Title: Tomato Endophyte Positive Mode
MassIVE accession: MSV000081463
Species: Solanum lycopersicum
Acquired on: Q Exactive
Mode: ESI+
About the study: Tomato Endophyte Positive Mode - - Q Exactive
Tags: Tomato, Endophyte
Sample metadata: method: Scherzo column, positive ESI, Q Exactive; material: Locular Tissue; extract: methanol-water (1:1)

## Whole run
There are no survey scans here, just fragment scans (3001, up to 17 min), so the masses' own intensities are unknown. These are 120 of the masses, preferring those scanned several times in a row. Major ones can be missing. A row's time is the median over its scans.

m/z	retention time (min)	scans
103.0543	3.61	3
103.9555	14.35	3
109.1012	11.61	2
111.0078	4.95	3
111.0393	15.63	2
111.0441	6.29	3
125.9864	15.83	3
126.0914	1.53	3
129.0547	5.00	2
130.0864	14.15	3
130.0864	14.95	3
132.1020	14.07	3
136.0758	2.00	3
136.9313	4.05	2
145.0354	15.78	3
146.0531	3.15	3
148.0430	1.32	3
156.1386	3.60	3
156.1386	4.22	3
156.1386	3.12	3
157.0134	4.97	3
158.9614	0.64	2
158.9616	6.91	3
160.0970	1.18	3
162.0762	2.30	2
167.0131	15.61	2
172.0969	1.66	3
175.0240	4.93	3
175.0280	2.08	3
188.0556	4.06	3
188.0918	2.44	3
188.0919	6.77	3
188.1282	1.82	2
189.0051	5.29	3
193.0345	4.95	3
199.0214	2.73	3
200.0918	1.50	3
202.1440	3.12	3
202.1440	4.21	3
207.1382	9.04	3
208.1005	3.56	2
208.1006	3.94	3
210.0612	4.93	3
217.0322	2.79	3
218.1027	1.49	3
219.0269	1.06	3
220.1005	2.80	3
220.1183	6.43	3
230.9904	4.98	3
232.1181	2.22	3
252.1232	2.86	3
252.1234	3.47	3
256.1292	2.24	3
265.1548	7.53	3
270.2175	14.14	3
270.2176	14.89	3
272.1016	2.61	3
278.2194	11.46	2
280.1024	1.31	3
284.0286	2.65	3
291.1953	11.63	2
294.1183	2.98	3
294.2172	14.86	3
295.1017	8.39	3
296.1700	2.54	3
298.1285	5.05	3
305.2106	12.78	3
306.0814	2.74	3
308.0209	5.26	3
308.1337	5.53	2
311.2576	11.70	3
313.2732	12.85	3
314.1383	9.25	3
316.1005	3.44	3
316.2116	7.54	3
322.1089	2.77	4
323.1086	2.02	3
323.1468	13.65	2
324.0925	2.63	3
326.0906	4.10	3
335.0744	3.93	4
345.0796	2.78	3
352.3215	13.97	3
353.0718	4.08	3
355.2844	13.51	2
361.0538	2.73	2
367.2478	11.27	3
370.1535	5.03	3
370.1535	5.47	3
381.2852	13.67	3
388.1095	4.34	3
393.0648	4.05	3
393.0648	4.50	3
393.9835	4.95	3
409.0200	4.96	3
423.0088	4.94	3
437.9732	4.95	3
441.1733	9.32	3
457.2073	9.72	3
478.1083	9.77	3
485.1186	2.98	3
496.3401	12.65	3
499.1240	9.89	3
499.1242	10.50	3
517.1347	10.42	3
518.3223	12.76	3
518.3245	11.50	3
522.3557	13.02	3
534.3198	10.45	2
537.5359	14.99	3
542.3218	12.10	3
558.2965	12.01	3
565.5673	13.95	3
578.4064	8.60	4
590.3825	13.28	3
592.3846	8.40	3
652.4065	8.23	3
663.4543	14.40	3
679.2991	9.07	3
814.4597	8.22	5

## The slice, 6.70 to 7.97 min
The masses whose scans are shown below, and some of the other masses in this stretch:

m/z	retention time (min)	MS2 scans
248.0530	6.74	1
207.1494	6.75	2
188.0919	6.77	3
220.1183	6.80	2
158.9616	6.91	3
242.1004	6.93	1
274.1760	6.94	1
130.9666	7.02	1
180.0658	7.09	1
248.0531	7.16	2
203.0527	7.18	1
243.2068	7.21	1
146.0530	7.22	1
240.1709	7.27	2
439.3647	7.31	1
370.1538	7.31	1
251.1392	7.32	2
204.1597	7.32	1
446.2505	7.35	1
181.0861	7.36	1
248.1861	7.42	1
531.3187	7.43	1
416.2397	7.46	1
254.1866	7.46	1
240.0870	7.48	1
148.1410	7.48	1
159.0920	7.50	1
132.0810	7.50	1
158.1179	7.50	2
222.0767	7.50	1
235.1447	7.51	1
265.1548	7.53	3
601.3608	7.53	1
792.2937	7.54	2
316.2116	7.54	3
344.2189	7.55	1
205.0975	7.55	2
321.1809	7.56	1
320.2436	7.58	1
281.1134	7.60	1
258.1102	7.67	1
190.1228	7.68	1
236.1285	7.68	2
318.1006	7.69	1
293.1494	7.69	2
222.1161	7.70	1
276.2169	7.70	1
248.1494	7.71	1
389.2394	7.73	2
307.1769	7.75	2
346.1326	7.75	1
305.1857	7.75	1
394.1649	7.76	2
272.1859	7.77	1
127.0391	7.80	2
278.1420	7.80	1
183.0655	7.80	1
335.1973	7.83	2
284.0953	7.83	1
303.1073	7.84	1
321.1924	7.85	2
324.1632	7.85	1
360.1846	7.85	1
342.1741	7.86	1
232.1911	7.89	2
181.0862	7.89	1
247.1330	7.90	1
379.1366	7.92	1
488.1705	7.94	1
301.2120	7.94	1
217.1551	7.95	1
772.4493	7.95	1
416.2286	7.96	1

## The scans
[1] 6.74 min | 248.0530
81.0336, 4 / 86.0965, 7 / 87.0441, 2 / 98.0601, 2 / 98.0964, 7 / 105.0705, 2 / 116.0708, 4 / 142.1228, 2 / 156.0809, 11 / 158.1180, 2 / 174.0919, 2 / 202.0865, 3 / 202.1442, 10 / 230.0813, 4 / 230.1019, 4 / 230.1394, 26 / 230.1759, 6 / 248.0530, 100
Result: Ion formula C10H11NNaO5+; adduct and structure open. Another ion of the same compound would help confirm this.

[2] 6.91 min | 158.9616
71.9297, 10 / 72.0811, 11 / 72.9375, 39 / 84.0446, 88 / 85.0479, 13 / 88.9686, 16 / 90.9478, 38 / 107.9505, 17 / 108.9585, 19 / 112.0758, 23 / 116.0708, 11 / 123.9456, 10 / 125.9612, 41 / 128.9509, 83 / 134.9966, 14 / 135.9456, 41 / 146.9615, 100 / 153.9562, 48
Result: Likely salt cluster ion.

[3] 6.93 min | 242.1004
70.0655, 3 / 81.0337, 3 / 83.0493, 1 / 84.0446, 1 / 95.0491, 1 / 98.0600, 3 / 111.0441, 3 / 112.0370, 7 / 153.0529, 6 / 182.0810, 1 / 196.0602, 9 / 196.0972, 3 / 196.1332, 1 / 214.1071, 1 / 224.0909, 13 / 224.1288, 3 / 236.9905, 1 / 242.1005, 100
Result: Best ion formula, uncertain: C9H17NNaO5+.

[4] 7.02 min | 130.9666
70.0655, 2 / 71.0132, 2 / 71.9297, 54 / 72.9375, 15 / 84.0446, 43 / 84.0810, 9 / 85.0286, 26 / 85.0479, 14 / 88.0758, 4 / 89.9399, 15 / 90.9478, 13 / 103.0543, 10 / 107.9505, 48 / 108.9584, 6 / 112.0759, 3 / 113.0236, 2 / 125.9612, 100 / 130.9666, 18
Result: Likely inorganic or metal-containing ion.

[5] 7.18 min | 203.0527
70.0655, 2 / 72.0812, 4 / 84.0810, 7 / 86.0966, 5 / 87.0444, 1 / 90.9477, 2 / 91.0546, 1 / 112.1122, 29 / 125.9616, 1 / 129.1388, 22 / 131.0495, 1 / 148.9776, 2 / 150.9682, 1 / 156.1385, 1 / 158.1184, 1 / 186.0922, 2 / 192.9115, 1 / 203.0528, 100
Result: Small ions: 91.0546 C7H7+.

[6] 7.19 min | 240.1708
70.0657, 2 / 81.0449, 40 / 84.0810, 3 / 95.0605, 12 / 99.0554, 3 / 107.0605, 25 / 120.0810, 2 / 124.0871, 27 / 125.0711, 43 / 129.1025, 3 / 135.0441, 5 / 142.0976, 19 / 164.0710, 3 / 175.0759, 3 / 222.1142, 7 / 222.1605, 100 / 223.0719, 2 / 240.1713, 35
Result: Likely CCCCCC(=O)NC(CO)Cc1cnc[nH]1 (C12H21N3O2, [M+H]+). Likely class: Fatty Acyls.
Peak assignments: 81.0449 C4H5N2+ | 95.0605 C5H7N2+ | 107.0605 C6H7N2+ | 124.0871 C6H10N3+ | 125.0711 C6H9N2O+ | 142.0976 C6H12N3O+ | 222.1605 C12H20N3O+ | 240.1713 C12H22N3O2+ precursor
Candidates for C12H21N3O2 [M+H]+, with the chance of each: CCCCCC(=O)NC(CO)Cc1cnc[nH]1 0.73 | something else 0.27

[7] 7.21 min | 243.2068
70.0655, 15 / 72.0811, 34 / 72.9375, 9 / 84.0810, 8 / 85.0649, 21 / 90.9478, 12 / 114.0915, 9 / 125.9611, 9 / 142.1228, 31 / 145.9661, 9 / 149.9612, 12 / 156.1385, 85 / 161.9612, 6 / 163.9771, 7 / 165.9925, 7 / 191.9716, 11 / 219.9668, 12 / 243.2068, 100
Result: Likely formula C13H26N2O2 ([M+H]+, ion C13H27N2O2+).
Peak assignments: 70.0655 C4H8N+ | 72.0811 C4H10N+ | 84.0810 C5H10N+ | 85.0649 C5H9O+ | 114.0915 C6H12NO+ | 142.1228 C8H16NO+ | 156.1385 C9H18NO+ | 243.2068 C13H27N2O2+ precursor

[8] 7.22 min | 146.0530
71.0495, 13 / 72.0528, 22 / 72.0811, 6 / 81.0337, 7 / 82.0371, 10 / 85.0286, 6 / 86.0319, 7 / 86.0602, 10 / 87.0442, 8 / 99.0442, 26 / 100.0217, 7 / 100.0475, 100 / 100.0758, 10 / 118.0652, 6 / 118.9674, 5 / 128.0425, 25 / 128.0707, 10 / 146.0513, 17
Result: Ion formula C6H9O4+; adduct and structure open. The selected precursor is its M+1 isotope peak.

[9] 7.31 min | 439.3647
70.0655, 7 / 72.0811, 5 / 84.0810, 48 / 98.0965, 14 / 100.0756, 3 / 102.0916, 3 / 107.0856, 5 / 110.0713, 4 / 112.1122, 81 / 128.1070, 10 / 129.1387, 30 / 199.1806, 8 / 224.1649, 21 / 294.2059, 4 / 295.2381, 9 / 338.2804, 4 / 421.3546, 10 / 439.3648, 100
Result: Likely formula C24H46N4O3 ([M+H]+, ion C24H47N4O3+).
Peak assignments: 70.0655 C4H8N+ | 72.0811 C4H10N+ | 84.0810 C5H10N+ | 98.0965 C6H12N+ | 100.0756 C5H10NO+ | 102.0916 C5H12NO+ | 107.0856 C8H11+ | 110.0713 C5H8N3+ | 112.1122 C7H14N+ | 128.1070 C7H14NO+ | 129.1387 C7H17N2+ | 199.1806 C11H23N2O+ | 224.1649 C13H22NO2+ | 294.2059 C17H28NO3+ | 295.2381 C17H31N2O2+ | 338.2804 C19H36N3O2+ | 421.3546 C24H45N4O2+ | 439.3648 C24H47N4O3+ precursor

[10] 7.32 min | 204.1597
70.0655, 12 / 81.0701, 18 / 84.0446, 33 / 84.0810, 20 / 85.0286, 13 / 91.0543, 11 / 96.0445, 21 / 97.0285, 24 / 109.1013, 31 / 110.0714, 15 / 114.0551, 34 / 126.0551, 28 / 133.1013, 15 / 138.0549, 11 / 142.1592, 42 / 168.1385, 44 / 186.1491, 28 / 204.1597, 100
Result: Ion formula C10H22NO3+; adduct and structure open.
Peak assignments: 70.0655 C4H8N+ | 81.0701 C6H9+ | 84.0446 C4H6NO+ | 84.0810 C5H10N+ | 85.0286 C4H5O2+ | 91.0543 C7H7+ | 96.0445 C5H6NO+ | 97.0285 C5H5O2+ | 109.1013 C8H13+ | 133.1013 C10H13+ | 142.1592 C9H20N+ | 168.1385 C10H18NO+ | 186.1491 C10H20NO2+ | 204.1597 C10H22NO3+ precursor

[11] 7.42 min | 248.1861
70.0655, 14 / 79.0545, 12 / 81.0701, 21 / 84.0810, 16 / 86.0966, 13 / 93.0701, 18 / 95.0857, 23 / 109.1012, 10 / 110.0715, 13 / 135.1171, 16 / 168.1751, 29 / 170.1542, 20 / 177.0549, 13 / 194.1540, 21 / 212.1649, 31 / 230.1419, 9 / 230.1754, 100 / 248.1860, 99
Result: Likely formula C12H25NO4 ([M+H]+, ion C12H26NO4+).
Peak assignments: 70.0655 C4H8N+ | 79.0545 C6H7+ | 81.0701 C6H9+ | 84.0810 C5H10N+ | 86.0966 C5H12N+ | 93.0701 C7H9+ | 95.0857 C7H11+ | 109.1012 C8H13+ | 135.1171 C10H15+ | 168.1751 C11H22N+ | 170.1542 C10H20NO+ | 194.1540 C12H20NO+ | 212.1649 C12H22NO2+ | 230.1754 C12H24NO3+ | 248.1860 C12H26NO4+ precursor

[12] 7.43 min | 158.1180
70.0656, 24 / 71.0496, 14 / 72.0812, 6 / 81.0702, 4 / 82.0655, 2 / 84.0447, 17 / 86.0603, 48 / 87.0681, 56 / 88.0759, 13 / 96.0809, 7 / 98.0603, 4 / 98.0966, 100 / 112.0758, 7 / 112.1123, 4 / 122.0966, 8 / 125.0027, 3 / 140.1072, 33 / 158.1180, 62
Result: Likely formula C8H15NO2 ([M+H]+, ion C8H16NO2+).
Peak assignments: 70.0656 C4H8N+ | 71.0496 C4H7O+ | 72.0812 C4H10N+ | 84.0447 C4H6NO+ | 86.0603 C4H8NO+ | 88.0759 C4H10NO+ | 96.0809 C6H10N+ | 98.0966 C6H12N+ | 112.0758 C6H10NO+ | 122.0966 C8H12N+ | 140.1072 C8H14NO+ | 158.1180 C8H16NO2+ precursor

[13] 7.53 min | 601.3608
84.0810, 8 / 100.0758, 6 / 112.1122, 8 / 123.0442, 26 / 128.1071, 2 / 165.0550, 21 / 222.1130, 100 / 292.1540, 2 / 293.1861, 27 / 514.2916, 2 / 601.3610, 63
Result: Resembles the [M+H]+ spectrum of Kukoamine B (NCCCN(CCCCNCCCNC(=O)CCc1ccc(O)c(O)c1)C(=O)CCc1ccc(O)c(O)c1, m/z 531.3177); the precursor differs by +C4H6O. That gives C32H48N4O7 ([M+H]+).
Peak assignments: 84.0810 C5H10N+ | 100.0758 C5H10NO+ | 112.1122 C7H14N+ | 123.0442 C7H7O2+ | 128.1071 C7H14NO+ | 165.0550 C9H9O3+ | 222.1130 C12H16NO3+ | 292.1540 C16H22NO4+ | 293.1861 C16H25N2O3+ | 601.3610 C32H49N4O7+ precursor

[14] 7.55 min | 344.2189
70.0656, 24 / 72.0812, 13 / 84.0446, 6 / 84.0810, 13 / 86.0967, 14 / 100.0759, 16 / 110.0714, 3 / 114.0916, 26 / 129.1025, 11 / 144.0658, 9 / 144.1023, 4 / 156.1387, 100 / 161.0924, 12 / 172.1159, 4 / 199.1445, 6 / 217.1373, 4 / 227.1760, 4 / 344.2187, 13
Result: Small ions: 161.0924 C6H13N2O3+, 156.1387 C9H18NO+, 144.0658 C6H10NO3+, 129.1025 C6H13N2O+, 114.0916 C6H12NO+, 100.0759 C5H10NO+, 86.0967 C5H12N+, 84.0810 C5H10N+, 84.0446 C4H6NO+, 72.0812 C4H10N+, 70.0656 C4H8N+. Often a marker: 70.0656 (proline immonium); isomers are possible. Tentative formulas, best first: C16H30N3O5+, score 0.17.

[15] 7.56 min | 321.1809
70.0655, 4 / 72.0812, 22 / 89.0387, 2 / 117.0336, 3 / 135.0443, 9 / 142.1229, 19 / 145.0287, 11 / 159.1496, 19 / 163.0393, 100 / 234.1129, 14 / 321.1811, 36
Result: Likely formula C17H24N2O4 ([M+H]+, ion C17H25N2O4+). Likely class: Cinnamic acids and derivatives.
Peak assignments: 70.0655 C4H8N+ | 72.0812 C4H10N+ | 135.0443 C8H7O2+ | 142.1229 C8H16NO+ | 145.0287 C9H5O2+ | 159.1496 C8H19N2O+ | 163.0393 C9H7O3+ | 234.1129 C13H16NO3+ | 321.1811 C17H25N2O4+ precursor
Candidates for C17H24N2O4 [M+H]+, with the chance of each: CC(C)C(=O)NCCCCNC(=O)C=Cc1ccc(O)c(O)c1 (in silico) 0.12 | CCCC(=O)NCCCCNC(=O)C=Cc1ccc(O)c(O)c1 (in silico) 0.04 | O=C(C=Cc1ccc(O)c(O)c1)NCCCCN1CCOCC1 (in silico) 0.03 | something else 0.81

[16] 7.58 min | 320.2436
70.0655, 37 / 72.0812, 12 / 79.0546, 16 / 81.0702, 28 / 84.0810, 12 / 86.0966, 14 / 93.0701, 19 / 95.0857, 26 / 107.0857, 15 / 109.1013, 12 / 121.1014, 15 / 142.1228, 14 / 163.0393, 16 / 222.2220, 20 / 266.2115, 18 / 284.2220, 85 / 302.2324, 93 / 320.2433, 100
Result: Likely formula C16H33NO5 ([M+H]+, ion C16H34NO5+).
Peak assignments: 70.0655 C4H8N+ | 72.0812 C4H10N+ | 79.0546 C6H7+ | 81.0702 C6H9+ | 84.0810 C5H10N+ | 86.0966 C5H12N+ | 93.0701 C7H9+ | 95.0857 C7H11+ | 107.0857 C8H11+ | 109.1013 C8H13+ | 121.1014 C9H13+ | 142.1228 C8H16NO+ | 222.2220 C15H28N+ | 266.2115 C16H28NO2+ | 284.2220 C16H30NO3+ | 302.2324 C16H32NO4+ | 320.2433 C16H34NO5+ precursor

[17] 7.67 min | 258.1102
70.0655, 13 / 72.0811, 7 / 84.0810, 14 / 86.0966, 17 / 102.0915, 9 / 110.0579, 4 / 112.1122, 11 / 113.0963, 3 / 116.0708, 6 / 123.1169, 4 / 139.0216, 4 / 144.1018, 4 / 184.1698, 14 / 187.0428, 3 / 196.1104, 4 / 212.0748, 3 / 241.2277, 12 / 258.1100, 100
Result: Likely formula C13H17NO3 ([M+Na]+, ion C13H17NNaO3+). Likely class: Carboxylic acids and derivatives. Another ion of the same compound would help confirm this.
Peak assignments: 70.0655 C4H8N+ | 72.0811 C4H10N+ | 84.0810 C5H10N+ | 86.0966 C5H12N+ | 102.0915 C5H12NO+ | 110.0579 C4H9NNaO+ | 112.1122 C7H14N+ | 113.0963 C7H13O+ | 116.0708 C5H10NO2+ | 123.1169 C9H15+ | 144.1018 C7H14NO2+ | 196.1104 C12H15NNa+ | 258.1100 C13H17NNaO3+ precursor

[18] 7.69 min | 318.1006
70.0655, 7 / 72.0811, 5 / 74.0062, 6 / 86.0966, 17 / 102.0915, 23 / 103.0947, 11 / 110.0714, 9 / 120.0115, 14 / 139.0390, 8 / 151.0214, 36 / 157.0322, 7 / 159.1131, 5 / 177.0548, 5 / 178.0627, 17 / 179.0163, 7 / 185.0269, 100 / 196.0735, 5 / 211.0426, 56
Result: Small ions: 139.0390 C7H7O3+, 110.0714 C5H8N3+, 102.0915 C5H12NO+, 86.0966 C5H12N+, 72.0811 C4H10N+, 70.0655 C4H8N+. Often a marker: 86.0966 (leucine or isoleucine immonium); isomers are possible. Tentative formulas, best first: C13H20NO6S+, score 0.33.

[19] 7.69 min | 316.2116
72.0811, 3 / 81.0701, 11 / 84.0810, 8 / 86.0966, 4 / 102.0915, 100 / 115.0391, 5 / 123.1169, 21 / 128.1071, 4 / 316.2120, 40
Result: Likely formula C16H29NO5 ([M+H]+, ion C16H30NO5+). Likely class: Fatty Acyls.
Peak assignments: 81.0701 C6H9+ | 84.0810 C5H10N+ | 102.0915 C5H12NO+ | 115.0391 C5H7O3+ | 123.1169 C9H15+ | 128.1071 C7H14NO+ | 316.2120 C16H30NO5+ precursor
Candidates for C16H29NO5 [M+H]+, with the chance of each: COC(=O)CCC(=O)OCCN1C(C)(C)CC(O)CC1(C)C 0.11 | CC1(C)CC(OC(=O)CCCC(=O)O)CC(C)(C)N1CCO (in silico) 0.03 | COC(=O)CCC(=O)OC1CC(C)(C)N(CCO)C(C)(C)C1 (in silico) 0.03 | something else 0.83

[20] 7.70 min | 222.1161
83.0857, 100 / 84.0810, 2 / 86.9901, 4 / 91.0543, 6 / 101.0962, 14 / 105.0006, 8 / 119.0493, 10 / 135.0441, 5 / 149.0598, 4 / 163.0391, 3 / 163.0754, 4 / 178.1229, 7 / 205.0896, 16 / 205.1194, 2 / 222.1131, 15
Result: Ion formula C9H20NO3S+; adduct and structure open. Likely class: Carboxylic acids and derivatives.
Peak assignments: 83.0857 C6H11+ | 91.0543 C7H7+ | 101.0962 C6H13O+ | 105.0006 C3H5O2S+ | 119.0493 C8H7O+ | 205.0896 C9H17O3S+

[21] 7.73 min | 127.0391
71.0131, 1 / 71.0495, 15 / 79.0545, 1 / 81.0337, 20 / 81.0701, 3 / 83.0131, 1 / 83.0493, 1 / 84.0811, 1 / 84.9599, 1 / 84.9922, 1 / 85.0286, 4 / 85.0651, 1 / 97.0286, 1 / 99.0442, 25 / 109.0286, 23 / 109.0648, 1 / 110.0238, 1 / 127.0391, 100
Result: Ion formula C6H7O3+; adduct and structure open.
Peak assignments: 71.0495 C4H7O+ | 81.0337 C5H5O+ | 84.9922 C3HO3+ | 85.0286 C4H5O2+ | 97.0286 C5H5O2+ | 99.0442 C5H7O2+ | 109.0286 C6H5O2+ | 127.0391 C6H7O3+ precursor

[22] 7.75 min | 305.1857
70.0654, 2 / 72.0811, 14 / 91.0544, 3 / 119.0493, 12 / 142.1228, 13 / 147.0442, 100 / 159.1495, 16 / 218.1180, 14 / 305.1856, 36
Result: Likely formula C17H24N2O3 ([M+H]+, ion C17H25N2O3+).
Peak assignments: 72.0811 C4H10N+ | 119.0493 C8H7O+ | 142.1228 C8H16NO+ | 147.0442 C9H7O2+ | 159.1495 C8H19N2O+ | 218.1180 C13H16NO2+ | 305.1856 C17H25N2O3+ precursor

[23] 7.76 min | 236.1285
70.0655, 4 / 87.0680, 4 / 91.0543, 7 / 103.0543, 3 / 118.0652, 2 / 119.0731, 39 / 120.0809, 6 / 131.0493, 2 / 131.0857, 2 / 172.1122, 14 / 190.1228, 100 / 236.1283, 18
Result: Appears at about the same time as scan 17, and the two masses fit one molecule, C13H17NO3, as [M+Na]+ there and [M+H]+ here. The ion is then C13H18NO3+.
Peak assignments: 91.0543 C7H7+ | 103.0543 C8H7+ | 118.0652 C8H8N+ | 120.0809 C8H10N+ | 131.0493 C9H7O+ | 172.1122 C12H14N+ | 190.1228 C12H16NO+ | 236.1283 C13H18NO3+ precursor

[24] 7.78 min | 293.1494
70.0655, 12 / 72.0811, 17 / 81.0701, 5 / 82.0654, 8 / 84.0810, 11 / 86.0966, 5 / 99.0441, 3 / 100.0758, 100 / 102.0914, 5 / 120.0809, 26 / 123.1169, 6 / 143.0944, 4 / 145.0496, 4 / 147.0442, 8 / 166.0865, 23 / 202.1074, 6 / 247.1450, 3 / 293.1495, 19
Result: Level 3: related to the [M+H]+ ion of H-Thr-Phe-OH, CC(O)C(N)C(=O)NC(Cc1ccccc1)C(=O)O, with +C2H2 (+26.0157 Da). Formula C15H20N2O4, [M+H]+. The formula is firmer than the structure.
Peak assignments: 70.0655 C4H8N+ | 72.0811 C4H10N+ | 82.0654 C5H8N+ | 84.0810 C5H10N+ | 86.0966 C5H12N+ | 99.0441 C5H7O2+ | 100.0758 C5H10NO+ | 120.0809 C8H10N+ | 166.0865 C9H12NO2+ | 247.1450 C14H19N2O2+ | 293.1495 C15H21N2O4+ precursor

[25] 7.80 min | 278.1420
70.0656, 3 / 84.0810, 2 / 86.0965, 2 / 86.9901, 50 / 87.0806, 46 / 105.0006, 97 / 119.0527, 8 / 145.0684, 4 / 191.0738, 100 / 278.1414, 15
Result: Level 4: C12H23NO4S | [M+H]+.
Peak assignments: 86.9901 C3H3OS+ | 87.0806 C5H11O+ | 105.0006 C3H5O2S+ | 119.0527 C5H11OS+ | 191.0738 C8H15O3S+ | 278.1414 C12H24NO4S+ precursor

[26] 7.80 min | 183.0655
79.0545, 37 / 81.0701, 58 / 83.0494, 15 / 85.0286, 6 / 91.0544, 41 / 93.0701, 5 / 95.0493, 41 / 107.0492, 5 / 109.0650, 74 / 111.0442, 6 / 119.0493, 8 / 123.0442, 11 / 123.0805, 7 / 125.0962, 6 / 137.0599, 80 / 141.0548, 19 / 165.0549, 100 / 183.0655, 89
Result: Ion formula C9H11O4+; adduct and structure open.
Peak assignments: 79.0545 C6H7+ | 81.0701 C6H9+ | 83.0494 C5H7O+ | 85.0286 C4H5O2+ | 91.0544 C7H7+ | 93.0701 C7H9+ | 95.0493 C6H7O+ | 107.0492 C7H7O+ | 109.0650 C7H9O+ | 111.0442 C6H7O2+ | 119.0493 C8H7O+ | 123.0442 C7H7O2+ | 137.0599 C8H9O2+ | 141.0548 C7H9O3+ | 165.0549 C9H9O3+ | 183.0655 C9H11O4+ precursor

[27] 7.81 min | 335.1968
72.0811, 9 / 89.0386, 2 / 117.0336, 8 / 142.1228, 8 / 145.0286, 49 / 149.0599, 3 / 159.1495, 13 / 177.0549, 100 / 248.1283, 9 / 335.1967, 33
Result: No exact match. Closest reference: Feruloylputrescine, COc1cc(C=CC(=O)NCCCCN)ccc1O ([M+H]+ 265.1547), shifted by +70.0419 (+C4H6O). Ion C18H27N2O4+, neutral C18H26N2O4. Treat the relationship as a lead only.
Peak assignments: 72.0811 C4H10N+ | 89.0386 C7H5+ | 117.0336 C8H5O+ | 142.1228 C8H16NO+ | 145.0286 C9H5O2+ | 149.0599 C9H9O2+ | 159.1495 C8H19N2O+ | 177.0549 C10H9O3+ | 248.1283 C14H18NO3+ | 335.1967 C18H27N2O4+ precursor

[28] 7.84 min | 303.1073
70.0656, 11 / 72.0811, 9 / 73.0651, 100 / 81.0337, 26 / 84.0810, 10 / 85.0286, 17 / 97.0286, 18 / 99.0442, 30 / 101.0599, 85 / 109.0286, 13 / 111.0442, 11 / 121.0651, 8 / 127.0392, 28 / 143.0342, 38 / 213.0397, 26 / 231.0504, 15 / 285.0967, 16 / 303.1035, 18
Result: Formula only (level 4): C13H18O8, [M+H]+.
Peak assignments: 73.0651 C4H9O+ | 81.0337 C5H5O+ | 85.0286 C4H5O2+ | 97.0286 C5H5O2+ | 99.0442 C5H7O2+ | 101.0599 C5H9O2+ | 109.0286 C6H5O2+ | 111.0442 C6H7O2+ | 121.0651 C8H9O+ | 127.0392 C6H7O3+ | 143.0342 C6H7O4+ | 213.0397 C9H9O6+ | 231.0504 C9H11O7+ | 285.0967 C13H17O7+

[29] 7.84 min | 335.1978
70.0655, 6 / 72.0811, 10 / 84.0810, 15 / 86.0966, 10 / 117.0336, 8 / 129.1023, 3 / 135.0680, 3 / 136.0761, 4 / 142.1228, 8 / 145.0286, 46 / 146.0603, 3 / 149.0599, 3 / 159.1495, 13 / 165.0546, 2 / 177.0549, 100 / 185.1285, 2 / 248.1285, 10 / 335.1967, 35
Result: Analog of Feruloylputrescine (COc1cc(C=CC(=O)NCCCCN)ccc1O); mass difference +70.0419, +C4H6O. That gives C18H26N2O4 ([M+H]+). The scaffold is a hypothesis.
Peak assignments: 72.0811 C4H10N+ | 117.0336 C8H5O+ | 142.1228 C8H16NO+ | 145.0286 C9H5O2+ | 149.0599 C9H9O2+ | 159.1495 C8H19N2O+ | 177.0549 C10H9O3+ | 185.1285 C9H17N2O2+ | 248.1285 C14H18NO3+ | 335.1967 C18H27N2O4+ precursor

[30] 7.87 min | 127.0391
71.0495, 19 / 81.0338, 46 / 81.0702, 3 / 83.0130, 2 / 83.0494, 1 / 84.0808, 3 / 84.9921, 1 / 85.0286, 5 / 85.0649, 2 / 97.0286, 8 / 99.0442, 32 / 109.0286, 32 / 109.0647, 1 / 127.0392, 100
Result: Ion formula C6H7O3+; adduct and structure open.
Peak assignments: 71.0495 C4H7O+ | 81.0338 C5H5O+ | 83.0130 C4H3O2+ | 85.0286 C4H5O2+ | 97.0286 C5H5O2+ | 99.0442 C5H7O2+ | 109.0286 C6H5O2+ | 127.0392 C6H7O3+ precursor

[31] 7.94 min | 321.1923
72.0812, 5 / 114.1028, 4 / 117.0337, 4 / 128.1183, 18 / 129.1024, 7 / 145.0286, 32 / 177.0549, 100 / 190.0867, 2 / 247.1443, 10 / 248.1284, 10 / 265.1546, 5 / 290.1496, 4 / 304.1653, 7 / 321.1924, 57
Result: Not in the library, but it fragments like Feruloyl agmatine (COc1cc(C=CC(=O)NCCCCN=C(N)N)ccc1O) offset by +14.0157 = +CH2. Likely C16H24N4O3, observed as [M+H]+. The link is tentative.
Peak assignments: 114.1028 C5H12N3+ | 117.0337 C8H5O+ | 128.1183 C6H14N3+ | 129.1024 C6H13N2O+ | 145.0286 C9H5O2+ | 177.0549 C10H9O3+ | 247.1443 C14H19N2O2+ | 248.1284 C14H18NO3+ | 290.1496 C15H20N3O3+ | 304.1653 C16H22N3O3+ | 321.1924 C16H25N4O3+ precursor

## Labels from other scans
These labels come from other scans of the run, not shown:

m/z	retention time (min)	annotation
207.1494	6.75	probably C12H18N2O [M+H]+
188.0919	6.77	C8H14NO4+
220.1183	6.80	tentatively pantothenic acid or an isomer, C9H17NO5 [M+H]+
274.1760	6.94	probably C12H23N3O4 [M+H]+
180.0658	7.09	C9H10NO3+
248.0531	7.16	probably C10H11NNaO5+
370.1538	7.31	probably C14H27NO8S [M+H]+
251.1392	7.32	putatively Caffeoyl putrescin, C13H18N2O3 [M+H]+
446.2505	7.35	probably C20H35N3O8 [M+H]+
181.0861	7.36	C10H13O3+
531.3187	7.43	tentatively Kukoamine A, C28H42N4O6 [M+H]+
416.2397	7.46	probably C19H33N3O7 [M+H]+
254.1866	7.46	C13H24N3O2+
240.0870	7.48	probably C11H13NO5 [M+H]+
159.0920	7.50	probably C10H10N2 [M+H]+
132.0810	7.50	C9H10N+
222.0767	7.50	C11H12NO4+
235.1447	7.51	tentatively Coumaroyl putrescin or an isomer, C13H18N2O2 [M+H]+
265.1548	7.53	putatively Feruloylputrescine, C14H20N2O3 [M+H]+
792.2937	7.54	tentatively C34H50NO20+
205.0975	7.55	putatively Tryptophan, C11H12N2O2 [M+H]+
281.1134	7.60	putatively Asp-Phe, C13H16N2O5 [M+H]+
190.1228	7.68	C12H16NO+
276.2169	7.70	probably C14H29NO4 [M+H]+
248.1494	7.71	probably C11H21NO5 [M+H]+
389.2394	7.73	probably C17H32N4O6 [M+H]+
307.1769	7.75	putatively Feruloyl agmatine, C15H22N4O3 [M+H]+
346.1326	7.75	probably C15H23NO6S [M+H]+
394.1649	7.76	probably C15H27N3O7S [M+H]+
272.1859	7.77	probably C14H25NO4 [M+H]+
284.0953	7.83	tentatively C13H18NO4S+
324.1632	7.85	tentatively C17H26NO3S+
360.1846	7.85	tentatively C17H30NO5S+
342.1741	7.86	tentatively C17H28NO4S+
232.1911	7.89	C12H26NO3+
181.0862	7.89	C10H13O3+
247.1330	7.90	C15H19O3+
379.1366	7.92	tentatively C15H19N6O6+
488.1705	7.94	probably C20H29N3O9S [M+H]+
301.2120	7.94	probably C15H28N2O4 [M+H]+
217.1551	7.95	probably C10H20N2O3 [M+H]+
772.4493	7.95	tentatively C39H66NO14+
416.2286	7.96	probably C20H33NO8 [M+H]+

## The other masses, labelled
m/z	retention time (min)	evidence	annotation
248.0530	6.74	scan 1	probably C10H11NNaO5+
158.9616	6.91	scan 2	probably a salt cluster ion
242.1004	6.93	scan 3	tentatively C9H17NNaO5+
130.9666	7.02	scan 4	probably an inorganic or metal-containing ion
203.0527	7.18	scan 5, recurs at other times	unknown (perhaps background, or a peak's tail)
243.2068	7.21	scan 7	probably C13H26N2O2 [M+H]+
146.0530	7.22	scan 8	perhaps an isotope peak of C6H9O4+
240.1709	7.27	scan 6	likely CCCCCC(=O)NC(CO)Cc1cnc[nH]1, C12H21N3O2 [M+H]+
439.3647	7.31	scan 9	probably C24H46N4O3 [M+H]+
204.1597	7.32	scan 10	C10H22NO3+
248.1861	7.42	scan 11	probably C12H25NO4 [M+H]+
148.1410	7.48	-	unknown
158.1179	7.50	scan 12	probably C8H15NO2 [M+H]+
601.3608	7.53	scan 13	probably C32H48N4O7 [M+H]+
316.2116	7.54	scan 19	probably C16H29NO5 [M+H]+
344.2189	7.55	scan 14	unknown
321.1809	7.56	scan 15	probably C17H24N2O4 [M+H]+
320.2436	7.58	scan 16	probably C16H33NO5 [M+H]+
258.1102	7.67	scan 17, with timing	probably [M+Na]+ of the molecule that gives 236.1285 (C13H17NO3)
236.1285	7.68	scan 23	probably C13H17NO3 [M+H]+
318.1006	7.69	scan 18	unknown
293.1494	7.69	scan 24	probably C15H20N2O4 [M+H]+
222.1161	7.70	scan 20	C9H20NO3S+
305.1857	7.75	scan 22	probably C17H24N2O3 [M+H]+
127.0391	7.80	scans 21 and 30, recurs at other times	C6H7O3+ (perhaps background, or a peak's tail)
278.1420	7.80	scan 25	probably C12H23NO4S [M+H]+
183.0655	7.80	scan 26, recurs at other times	C9H11O4+ (perhaps background, or a peak's tail)
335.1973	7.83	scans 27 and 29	probably C18H26N2O4 [M+H]+
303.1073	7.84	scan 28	probably C13H18O8 [M+H]+
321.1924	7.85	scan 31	probably C16H24N4O3 [M+H]+

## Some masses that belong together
- At 7.68 min, 2 masses probably come from one molecule, C13H17NO3: 236.1285 [M+H]+ and 258.1102 [M+Na]+.